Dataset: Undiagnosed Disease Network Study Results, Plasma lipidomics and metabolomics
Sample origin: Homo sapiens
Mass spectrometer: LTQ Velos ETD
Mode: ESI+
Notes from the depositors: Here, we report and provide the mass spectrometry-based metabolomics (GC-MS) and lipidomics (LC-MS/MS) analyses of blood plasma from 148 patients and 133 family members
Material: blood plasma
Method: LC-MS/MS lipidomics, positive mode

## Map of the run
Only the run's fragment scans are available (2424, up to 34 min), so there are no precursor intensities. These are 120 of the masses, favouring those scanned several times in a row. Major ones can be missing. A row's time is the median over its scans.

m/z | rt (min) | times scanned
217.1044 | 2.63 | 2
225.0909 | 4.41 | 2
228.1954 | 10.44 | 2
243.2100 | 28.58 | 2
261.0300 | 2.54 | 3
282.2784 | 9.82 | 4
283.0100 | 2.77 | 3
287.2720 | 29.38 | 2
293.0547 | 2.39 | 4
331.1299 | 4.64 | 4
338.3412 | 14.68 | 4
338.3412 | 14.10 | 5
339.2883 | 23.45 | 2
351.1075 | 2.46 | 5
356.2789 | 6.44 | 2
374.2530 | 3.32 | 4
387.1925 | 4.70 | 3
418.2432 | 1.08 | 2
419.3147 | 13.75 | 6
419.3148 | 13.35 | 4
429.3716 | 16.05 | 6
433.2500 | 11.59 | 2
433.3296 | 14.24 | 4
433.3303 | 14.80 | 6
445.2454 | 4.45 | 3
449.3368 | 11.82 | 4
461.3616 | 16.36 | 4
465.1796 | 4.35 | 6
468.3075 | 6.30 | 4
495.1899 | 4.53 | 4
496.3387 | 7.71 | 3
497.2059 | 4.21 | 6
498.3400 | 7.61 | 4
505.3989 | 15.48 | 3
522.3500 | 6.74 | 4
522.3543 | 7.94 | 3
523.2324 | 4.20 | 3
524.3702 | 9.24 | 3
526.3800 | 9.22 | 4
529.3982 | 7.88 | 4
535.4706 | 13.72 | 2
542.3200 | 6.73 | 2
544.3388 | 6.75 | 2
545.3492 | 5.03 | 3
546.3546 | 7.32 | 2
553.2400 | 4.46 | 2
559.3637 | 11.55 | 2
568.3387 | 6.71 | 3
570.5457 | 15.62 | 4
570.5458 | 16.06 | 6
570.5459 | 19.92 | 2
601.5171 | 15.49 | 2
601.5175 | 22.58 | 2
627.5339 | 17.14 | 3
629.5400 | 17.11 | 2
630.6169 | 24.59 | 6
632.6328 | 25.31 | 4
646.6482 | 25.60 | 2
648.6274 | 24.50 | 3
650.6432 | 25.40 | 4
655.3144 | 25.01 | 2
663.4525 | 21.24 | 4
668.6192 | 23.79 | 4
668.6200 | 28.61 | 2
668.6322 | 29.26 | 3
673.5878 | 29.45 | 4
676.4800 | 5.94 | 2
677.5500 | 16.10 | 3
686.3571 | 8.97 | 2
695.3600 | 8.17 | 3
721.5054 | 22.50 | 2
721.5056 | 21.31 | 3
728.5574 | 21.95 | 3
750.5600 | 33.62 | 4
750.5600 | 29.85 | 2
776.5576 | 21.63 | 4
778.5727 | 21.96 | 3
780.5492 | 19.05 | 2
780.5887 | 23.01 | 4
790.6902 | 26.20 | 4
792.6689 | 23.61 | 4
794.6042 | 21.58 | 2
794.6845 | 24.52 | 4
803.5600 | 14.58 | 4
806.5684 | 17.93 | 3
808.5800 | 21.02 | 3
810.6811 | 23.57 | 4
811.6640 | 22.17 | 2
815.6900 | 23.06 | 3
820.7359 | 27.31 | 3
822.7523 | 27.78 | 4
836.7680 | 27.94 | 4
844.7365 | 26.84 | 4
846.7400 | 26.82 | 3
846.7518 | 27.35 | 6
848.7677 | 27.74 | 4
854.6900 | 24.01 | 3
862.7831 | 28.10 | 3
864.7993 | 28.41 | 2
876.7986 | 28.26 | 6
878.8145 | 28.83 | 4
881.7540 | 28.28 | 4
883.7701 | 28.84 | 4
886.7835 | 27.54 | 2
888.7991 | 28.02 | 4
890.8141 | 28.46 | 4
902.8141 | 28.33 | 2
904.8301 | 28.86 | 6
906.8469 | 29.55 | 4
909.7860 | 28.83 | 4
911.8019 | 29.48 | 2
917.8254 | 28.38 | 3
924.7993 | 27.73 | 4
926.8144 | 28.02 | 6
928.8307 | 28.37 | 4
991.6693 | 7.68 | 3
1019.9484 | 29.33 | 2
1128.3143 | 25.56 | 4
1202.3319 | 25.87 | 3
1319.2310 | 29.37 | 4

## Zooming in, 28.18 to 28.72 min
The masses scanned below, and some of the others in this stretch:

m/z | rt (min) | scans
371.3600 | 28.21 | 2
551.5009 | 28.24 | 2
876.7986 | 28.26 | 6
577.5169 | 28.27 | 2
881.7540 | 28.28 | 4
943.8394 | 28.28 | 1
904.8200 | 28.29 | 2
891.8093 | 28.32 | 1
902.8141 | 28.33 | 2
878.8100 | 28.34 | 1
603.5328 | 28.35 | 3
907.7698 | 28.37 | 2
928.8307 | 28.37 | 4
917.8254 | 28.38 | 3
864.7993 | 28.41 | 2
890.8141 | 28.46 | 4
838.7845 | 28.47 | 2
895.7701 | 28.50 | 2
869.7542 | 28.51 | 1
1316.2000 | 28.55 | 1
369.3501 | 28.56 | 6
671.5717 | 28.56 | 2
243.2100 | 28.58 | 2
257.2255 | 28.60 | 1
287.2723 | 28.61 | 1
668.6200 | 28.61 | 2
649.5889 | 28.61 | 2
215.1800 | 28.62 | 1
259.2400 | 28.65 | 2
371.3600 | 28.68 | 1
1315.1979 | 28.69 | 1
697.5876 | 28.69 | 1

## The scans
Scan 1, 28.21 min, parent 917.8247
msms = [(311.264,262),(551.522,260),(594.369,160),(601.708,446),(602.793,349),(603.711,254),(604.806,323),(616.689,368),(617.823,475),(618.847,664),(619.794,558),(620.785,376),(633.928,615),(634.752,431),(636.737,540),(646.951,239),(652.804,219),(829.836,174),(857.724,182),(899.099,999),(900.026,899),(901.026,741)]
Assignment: Best ion formula, uncertain: C57H109N2O6+. This scan alone may not settle the call.

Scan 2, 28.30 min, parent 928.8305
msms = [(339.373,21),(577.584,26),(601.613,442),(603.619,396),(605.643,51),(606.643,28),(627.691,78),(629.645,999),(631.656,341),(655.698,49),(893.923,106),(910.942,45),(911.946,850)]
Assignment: The ion is C59H110NO6+. This scan alone may not settle the call.

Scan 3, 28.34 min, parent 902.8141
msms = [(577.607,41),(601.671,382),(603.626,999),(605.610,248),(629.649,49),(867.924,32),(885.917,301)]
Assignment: The ion is C57H108NO6+. This scan alone may not settle the call.

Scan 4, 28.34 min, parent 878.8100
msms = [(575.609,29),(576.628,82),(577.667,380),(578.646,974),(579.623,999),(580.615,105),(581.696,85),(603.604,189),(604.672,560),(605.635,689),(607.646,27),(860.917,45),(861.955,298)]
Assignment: Best ion formula, uncertain: C55H108NO6+. This scan alone may not settle the call.

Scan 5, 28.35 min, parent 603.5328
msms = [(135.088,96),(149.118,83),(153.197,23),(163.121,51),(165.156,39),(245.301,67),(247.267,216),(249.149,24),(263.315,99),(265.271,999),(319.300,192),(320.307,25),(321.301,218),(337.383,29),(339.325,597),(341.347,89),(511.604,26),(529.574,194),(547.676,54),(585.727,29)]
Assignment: Best ion formula, uncertain: C39H71O4+.

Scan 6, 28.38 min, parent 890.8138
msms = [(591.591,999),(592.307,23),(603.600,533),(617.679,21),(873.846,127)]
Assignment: The ion is C56H108NO6+. This scan alone may not settle the call. Estimated probability 0.96.

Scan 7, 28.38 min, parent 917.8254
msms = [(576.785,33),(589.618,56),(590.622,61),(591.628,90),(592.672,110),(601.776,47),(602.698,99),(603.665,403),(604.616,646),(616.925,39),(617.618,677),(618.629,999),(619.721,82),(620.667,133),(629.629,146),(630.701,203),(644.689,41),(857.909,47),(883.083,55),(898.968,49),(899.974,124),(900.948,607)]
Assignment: Best ion formula, uncertain: C57H109N2O6+. This ion alone may not settle the call. Estimated probability 0.80.
Annotated peaks:
620.667 C42H86NO+
592.672 C41H86N+
590.622 C40H80NO+

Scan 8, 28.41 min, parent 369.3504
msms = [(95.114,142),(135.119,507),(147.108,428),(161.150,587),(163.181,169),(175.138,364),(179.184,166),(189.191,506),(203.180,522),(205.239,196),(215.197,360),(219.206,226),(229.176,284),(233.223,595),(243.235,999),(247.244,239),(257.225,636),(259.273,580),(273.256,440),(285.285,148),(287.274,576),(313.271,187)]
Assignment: Best ion formula, uncertain: C27H45+. This scan alone may not settle the call. Some main peaks are unassigned, so the spectrum may be mixed.

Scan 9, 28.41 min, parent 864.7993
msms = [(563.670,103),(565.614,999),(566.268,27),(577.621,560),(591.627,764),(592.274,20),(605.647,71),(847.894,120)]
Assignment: The ion is C54H106NO6+. This scan alone may not settle the call.

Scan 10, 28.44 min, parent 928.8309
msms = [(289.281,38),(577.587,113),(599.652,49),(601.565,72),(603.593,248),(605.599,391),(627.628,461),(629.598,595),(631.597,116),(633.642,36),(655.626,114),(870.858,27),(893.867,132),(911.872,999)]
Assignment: Best ion formula, uncertain: C59H110NO6+.

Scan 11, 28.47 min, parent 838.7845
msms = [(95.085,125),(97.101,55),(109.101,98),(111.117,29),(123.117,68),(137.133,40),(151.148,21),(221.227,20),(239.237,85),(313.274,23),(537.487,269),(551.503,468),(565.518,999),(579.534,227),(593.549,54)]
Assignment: Level 3: TG 49:0 | C52H100O6 | [M+NH4]+. Only the total of carbons and double bonds is known.
Annotated peaks:
593.549 C38H73O4+
579.534 C37H71O4+
565.518 C36H69O4+
551.503 C35H67O4+
537.487 C34H65O4+
239.237 C16H31O+
137.133 C10H17+
123.117 C9H15+
109.101 C8H13+
97.101 C7H13+
95.085 C7H11+

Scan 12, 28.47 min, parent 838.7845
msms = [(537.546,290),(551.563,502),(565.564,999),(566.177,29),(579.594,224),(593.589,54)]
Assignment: Best ion formula, uncertain: C52H104NO6+. Estimated probability 0.79.

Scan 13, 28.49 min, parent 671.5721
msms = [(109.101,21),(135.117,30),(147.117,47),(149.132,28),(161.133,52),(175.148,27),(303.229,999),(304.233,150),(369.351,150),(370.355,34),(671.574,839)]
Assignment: Tentatively the lipid CE 18:2 (C45H76O2, [M+Na]+). Estimated probability 0.57.
Annotated peaks:
671.574 C45H76NaO2+ (precursor)
369.351 C27H45+
303.229 C18H32NaO2+
161.133 C12H17+
147.117 C11H15+

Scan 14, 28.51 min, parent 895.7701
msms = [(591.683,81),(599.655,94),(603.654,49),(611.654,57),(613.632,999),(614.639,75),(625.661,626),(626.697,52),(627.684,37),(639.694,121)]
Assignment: The ion is C56H104NaO6+. This scan alone may not settle the call.

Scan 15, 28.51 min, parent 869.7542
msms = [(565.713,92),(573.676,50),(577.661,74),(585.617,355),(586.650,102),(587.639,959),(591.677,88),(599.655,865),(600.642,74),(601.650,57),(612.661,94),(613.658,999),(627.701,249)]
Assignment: The ion is C54H102NaO6+. This scan alone may not settle the call.

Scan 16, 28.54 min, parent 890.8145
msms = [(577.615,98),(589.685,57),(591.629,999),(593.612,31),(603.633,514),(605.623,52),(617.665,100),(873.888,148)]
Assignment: The ion is C56H108NO6+. This scan alone may not settle the call. Estimated probability 0.98.
Annotated peaks:
605.623 C41H81O2+

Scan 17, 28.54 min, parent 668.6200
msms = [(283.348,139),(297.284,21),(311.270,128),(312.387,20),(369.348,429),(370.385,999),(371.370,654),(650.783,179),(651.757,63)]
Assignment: Best ion formula, uncertain: C41H82NO5+. This scan alone may not settle the call.

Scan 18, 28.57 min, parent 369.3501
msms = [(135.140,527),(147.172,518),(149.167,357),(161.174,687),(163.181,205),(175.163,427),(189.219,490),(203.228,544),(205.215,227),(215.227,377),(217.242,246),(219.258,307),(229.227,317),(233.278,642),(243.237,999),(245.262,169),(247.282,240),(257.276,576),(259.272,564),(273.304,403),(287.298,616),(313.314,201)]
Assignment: The ion is C27H45+. This scan alone may not settle the call. Some main peaks are unassigned, so the spectrum may be mixed.

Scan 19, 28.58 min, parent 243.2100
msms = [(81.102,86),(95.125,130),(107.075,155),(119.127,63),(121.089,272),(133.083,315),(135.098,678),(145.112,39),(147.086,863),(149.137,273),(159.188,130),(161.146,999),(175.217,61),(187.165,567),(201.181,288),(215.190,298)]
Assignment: The ion is C18H27+. This scan alone may not settle the call. Some main peaks are unassigned, so the spectrum may be mixed.

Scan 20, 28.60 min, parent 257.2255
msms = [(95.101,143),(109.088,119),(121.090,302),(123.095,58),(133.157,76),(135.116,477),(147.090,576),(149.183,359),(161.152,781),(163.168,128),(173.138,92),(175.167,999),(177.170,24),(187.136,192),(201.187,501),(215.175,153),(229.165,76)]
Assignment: The ion is C19H29+. This scan alone may not settle the call. Some main peaks are unassigned, so the spectrum may be mixed.

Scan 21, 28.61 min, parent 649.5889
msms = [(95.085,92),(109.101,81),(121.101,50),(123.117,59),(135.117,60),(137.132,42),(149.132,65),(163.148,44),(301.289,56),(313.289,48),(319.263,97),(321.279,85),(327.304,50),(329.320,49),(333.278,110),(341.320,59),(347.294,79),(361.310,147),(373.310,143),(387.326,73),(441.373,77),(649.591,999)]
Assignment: Comes out with scan 13, and the two masses fit one molecule, C45H76O2, as [M+Na]+ there and [M+H]+ here. Tentatively the lipid CE 18:2 (C45H76O2, [M+H]+). Estimated probability 0.51.
Annotated peaks:
649.591 C45H77O2+ (precursor)
441.373 C30H49O2+
387.326 C26H43O2+
373.310 C25H41O2+
361.310 C24H41O2+
347.294 C23H39O2+
341.320 C25H41+
333.278 C22H37O2+
329.320 C24H41+
327.304 C24H39+
321.279 C21H37O2+
319.263 C21H35O2+
313.289 C23H37+
301.289 C22H37+
163.148 C12H19+
149.132 C11H17+
137.132 C10H17+
135.117 C10H15+
123.117 C9H15+
121.101 C9H13+
109.101 C8H13+
95.085 C7H11+

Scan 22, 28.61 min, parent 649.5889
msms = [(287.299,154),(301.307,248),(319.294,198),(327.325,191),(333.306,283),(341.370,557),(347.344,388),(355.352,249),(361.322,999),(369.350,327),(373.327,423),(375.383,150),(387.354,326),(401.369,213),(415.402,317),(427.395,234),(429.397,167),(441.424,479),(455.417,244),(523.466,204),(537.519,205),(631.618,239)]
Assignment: Elutes with scan 13, and the two masses fit one molecule, C45H76O2, as [M+Na]+ there and [M+H]+ here. The ion is then C45H77O2+.

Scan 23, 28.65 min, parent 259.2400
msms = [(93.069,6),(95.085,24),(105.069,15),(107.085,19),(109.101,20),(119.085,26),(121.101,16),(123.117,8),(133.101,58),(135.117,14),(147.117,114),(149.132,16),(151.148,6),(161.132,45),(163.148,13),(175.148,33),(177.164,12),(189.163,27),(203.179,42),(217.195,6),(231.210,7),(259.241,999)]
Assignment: The ion is C19H31+. Estimated probability 0.95.
Annotated peaks:
259.241 C19H31+ (precursor)
231.210 C17H27+ (loss of C2H4)
217.195 C16H25+ (loss of C3H6)
203.179 C15H23+ (loss of C4H8)
189.163 C14H21+ (loss of C5H10)
177.164 C13H21+ (loss of C6H10)
175.148 C13H19+ (loss of C6H12)
163.148 C12H19+ (loss of C7H12)
161.132 C12H17+ (loss of C7H14)
151.148 C11H19+ (loss of C8H12)
149.132 C11H17+ (loss of C8H14)
147.117 C11H15+ (loss of C8H16)
135.117 C10H15+ (loss of C9H16)
133.101 C10H13+ (loss of C9H18)
123.117 C9H15+ (loss of C10H16)
121.101 C9H13+ (loss of C10H18)
119.085 C9H11+ (loss of C10H20)
109.101 C8H13+ (loss of C11H18)
107.085 C8H11+ (loss of C11H20)
105.069 C8H9+ (loss of C11H22)
95.085 C7H11+ (loss of C12H20)
93.069 C7H9+ (loss of C12H22)

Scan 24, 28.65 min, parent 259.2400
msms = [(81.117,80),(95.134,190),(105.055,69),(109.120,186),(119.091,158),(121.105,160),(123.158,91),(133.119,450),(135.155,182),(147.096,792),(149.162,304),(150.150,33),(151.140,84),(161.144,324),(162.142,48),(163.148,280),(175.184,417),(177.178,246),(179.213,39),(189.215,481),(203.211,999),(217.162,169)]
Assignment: The ion is C19H31+. This scan alone may not settle the call. Some main peaks are unassigned, so the spectrum may be mixed.

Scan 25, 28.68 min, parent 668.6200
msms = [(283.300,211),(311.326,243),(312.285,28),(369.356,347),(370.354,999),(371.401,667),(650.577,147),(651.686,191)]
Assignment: Best ion formula, uncertain: C41H82NO5+. This scan alone may not settle the call.

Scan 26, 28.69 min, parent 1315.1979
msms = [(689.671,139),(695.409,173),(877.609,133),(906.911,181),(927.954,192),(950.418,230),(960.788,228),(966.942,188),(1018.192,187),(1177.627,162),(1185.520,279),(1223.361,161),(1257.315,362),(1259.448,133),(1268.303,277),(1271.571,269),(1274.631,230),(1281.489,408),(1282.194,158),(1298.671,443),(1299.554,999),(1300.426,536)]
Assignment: The ion is C90H156NO4+. This ion alone may not settle the call. Some main peaks are unassigned, so the spectrum may be mixed.

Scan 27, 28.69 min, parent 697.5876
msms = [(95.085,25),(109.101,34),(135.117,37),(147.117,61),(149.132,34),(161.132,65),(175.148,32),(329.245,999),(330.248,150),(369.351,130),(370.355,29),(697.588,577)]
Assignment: C47H78NaO2+; most likely C47H78O2 as [M+Na]+. No structure assigned. Estimated probability 0.94.
Annotated peaks:
697.588 C47H78NaO2+ (precursor)
369.351 C27H45+
329.245 C20H34NaO2+
161.132 C12H17+
147.117 C11H15+

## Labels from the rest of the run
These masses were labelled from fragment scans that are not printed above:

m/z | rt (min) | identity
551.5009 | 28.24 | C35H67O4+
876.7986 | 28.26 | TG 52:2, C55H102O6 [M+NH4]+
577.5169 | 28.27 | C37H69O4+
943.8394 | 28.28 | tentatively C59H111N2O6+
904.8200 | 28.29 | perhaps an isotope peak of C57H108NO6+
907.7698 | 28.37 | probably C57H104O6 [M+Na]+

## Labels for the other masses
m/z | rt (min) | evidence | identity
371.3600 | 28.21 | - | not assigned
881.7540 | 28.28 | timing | probably [M+Na]+ of the molecule that gives 876.7986 (TG 52:2)
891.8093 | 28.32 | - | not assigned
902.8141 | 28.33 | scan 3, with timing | probably [M+NH4]+ of the molecule that gives 907.7698 (C57H104O6)
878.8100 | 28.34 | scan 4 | tentatively C55H108NO6+
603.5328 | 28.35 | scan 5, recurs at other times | tentatively C39H71O4+ (perhaps background, or a peak's tail)
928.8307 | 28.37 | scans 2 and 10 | probably C59H110NO6+
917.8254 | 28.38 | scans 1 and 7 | tentatively C57H109N2O6+
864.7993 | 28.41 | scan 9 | probably C54H106NO6+
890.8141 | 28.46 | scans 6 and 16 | probably C56H108NO6+
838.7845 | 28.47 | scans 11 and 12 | TG 49:0, C52H100O6 [M+NH4]+
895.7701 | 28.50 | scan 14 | probably C56H104NaO6+
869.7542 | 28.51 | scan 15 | probably C54H102NaO6+
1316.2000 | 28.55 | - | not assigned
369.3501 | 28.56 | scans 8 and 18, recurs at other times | tentatively C27H45+ (the spectrum may be mixed) (perhaps background, or a peak's tail)
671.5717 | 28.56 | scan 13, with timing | probably [M+Na]+ of the molecule that gives 649.5889 (tentatively CE 18:2)
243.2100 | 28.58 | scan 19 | probably C18H27+ (the spectrum may be mixed)
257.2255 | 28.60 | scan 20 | probably C19H29+ (the spectrum may be mixed)
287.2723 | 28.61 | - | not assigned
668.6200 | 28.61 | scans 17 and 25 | tentatively C41H82NO5+
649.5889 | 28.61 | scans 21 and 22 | tentatively CE 18:2, C45H76O2 [M+H]+
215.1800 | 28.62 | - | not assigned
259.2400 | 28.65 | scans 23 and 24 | C19H31+
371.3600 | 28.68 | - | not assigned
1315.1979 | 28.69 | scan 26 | probably C90H156NO4+ (the spectrum may be mixed)
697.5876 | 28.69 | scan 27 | probably C47H78O2 [M+Na]+

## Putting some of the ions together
- At 28.26 min, 2 masses probably come from one molecule, TG 52:2 (C55H102O6): 876.7986 [M+NH4]+ and 881.7540 [M+Na]+.
- At 28.37 min, 2 masses probably come from one molecule, C57H104O6: 907.7698 [M+Na]+ and 902.8141 [M+NH4]+.
- At 28.61 min, 2 masses probably come from one molecule, tentatively CE 18:2 (C45H76O2): 649.5889 [M+H]+ and 671.5717 [M+Na]+.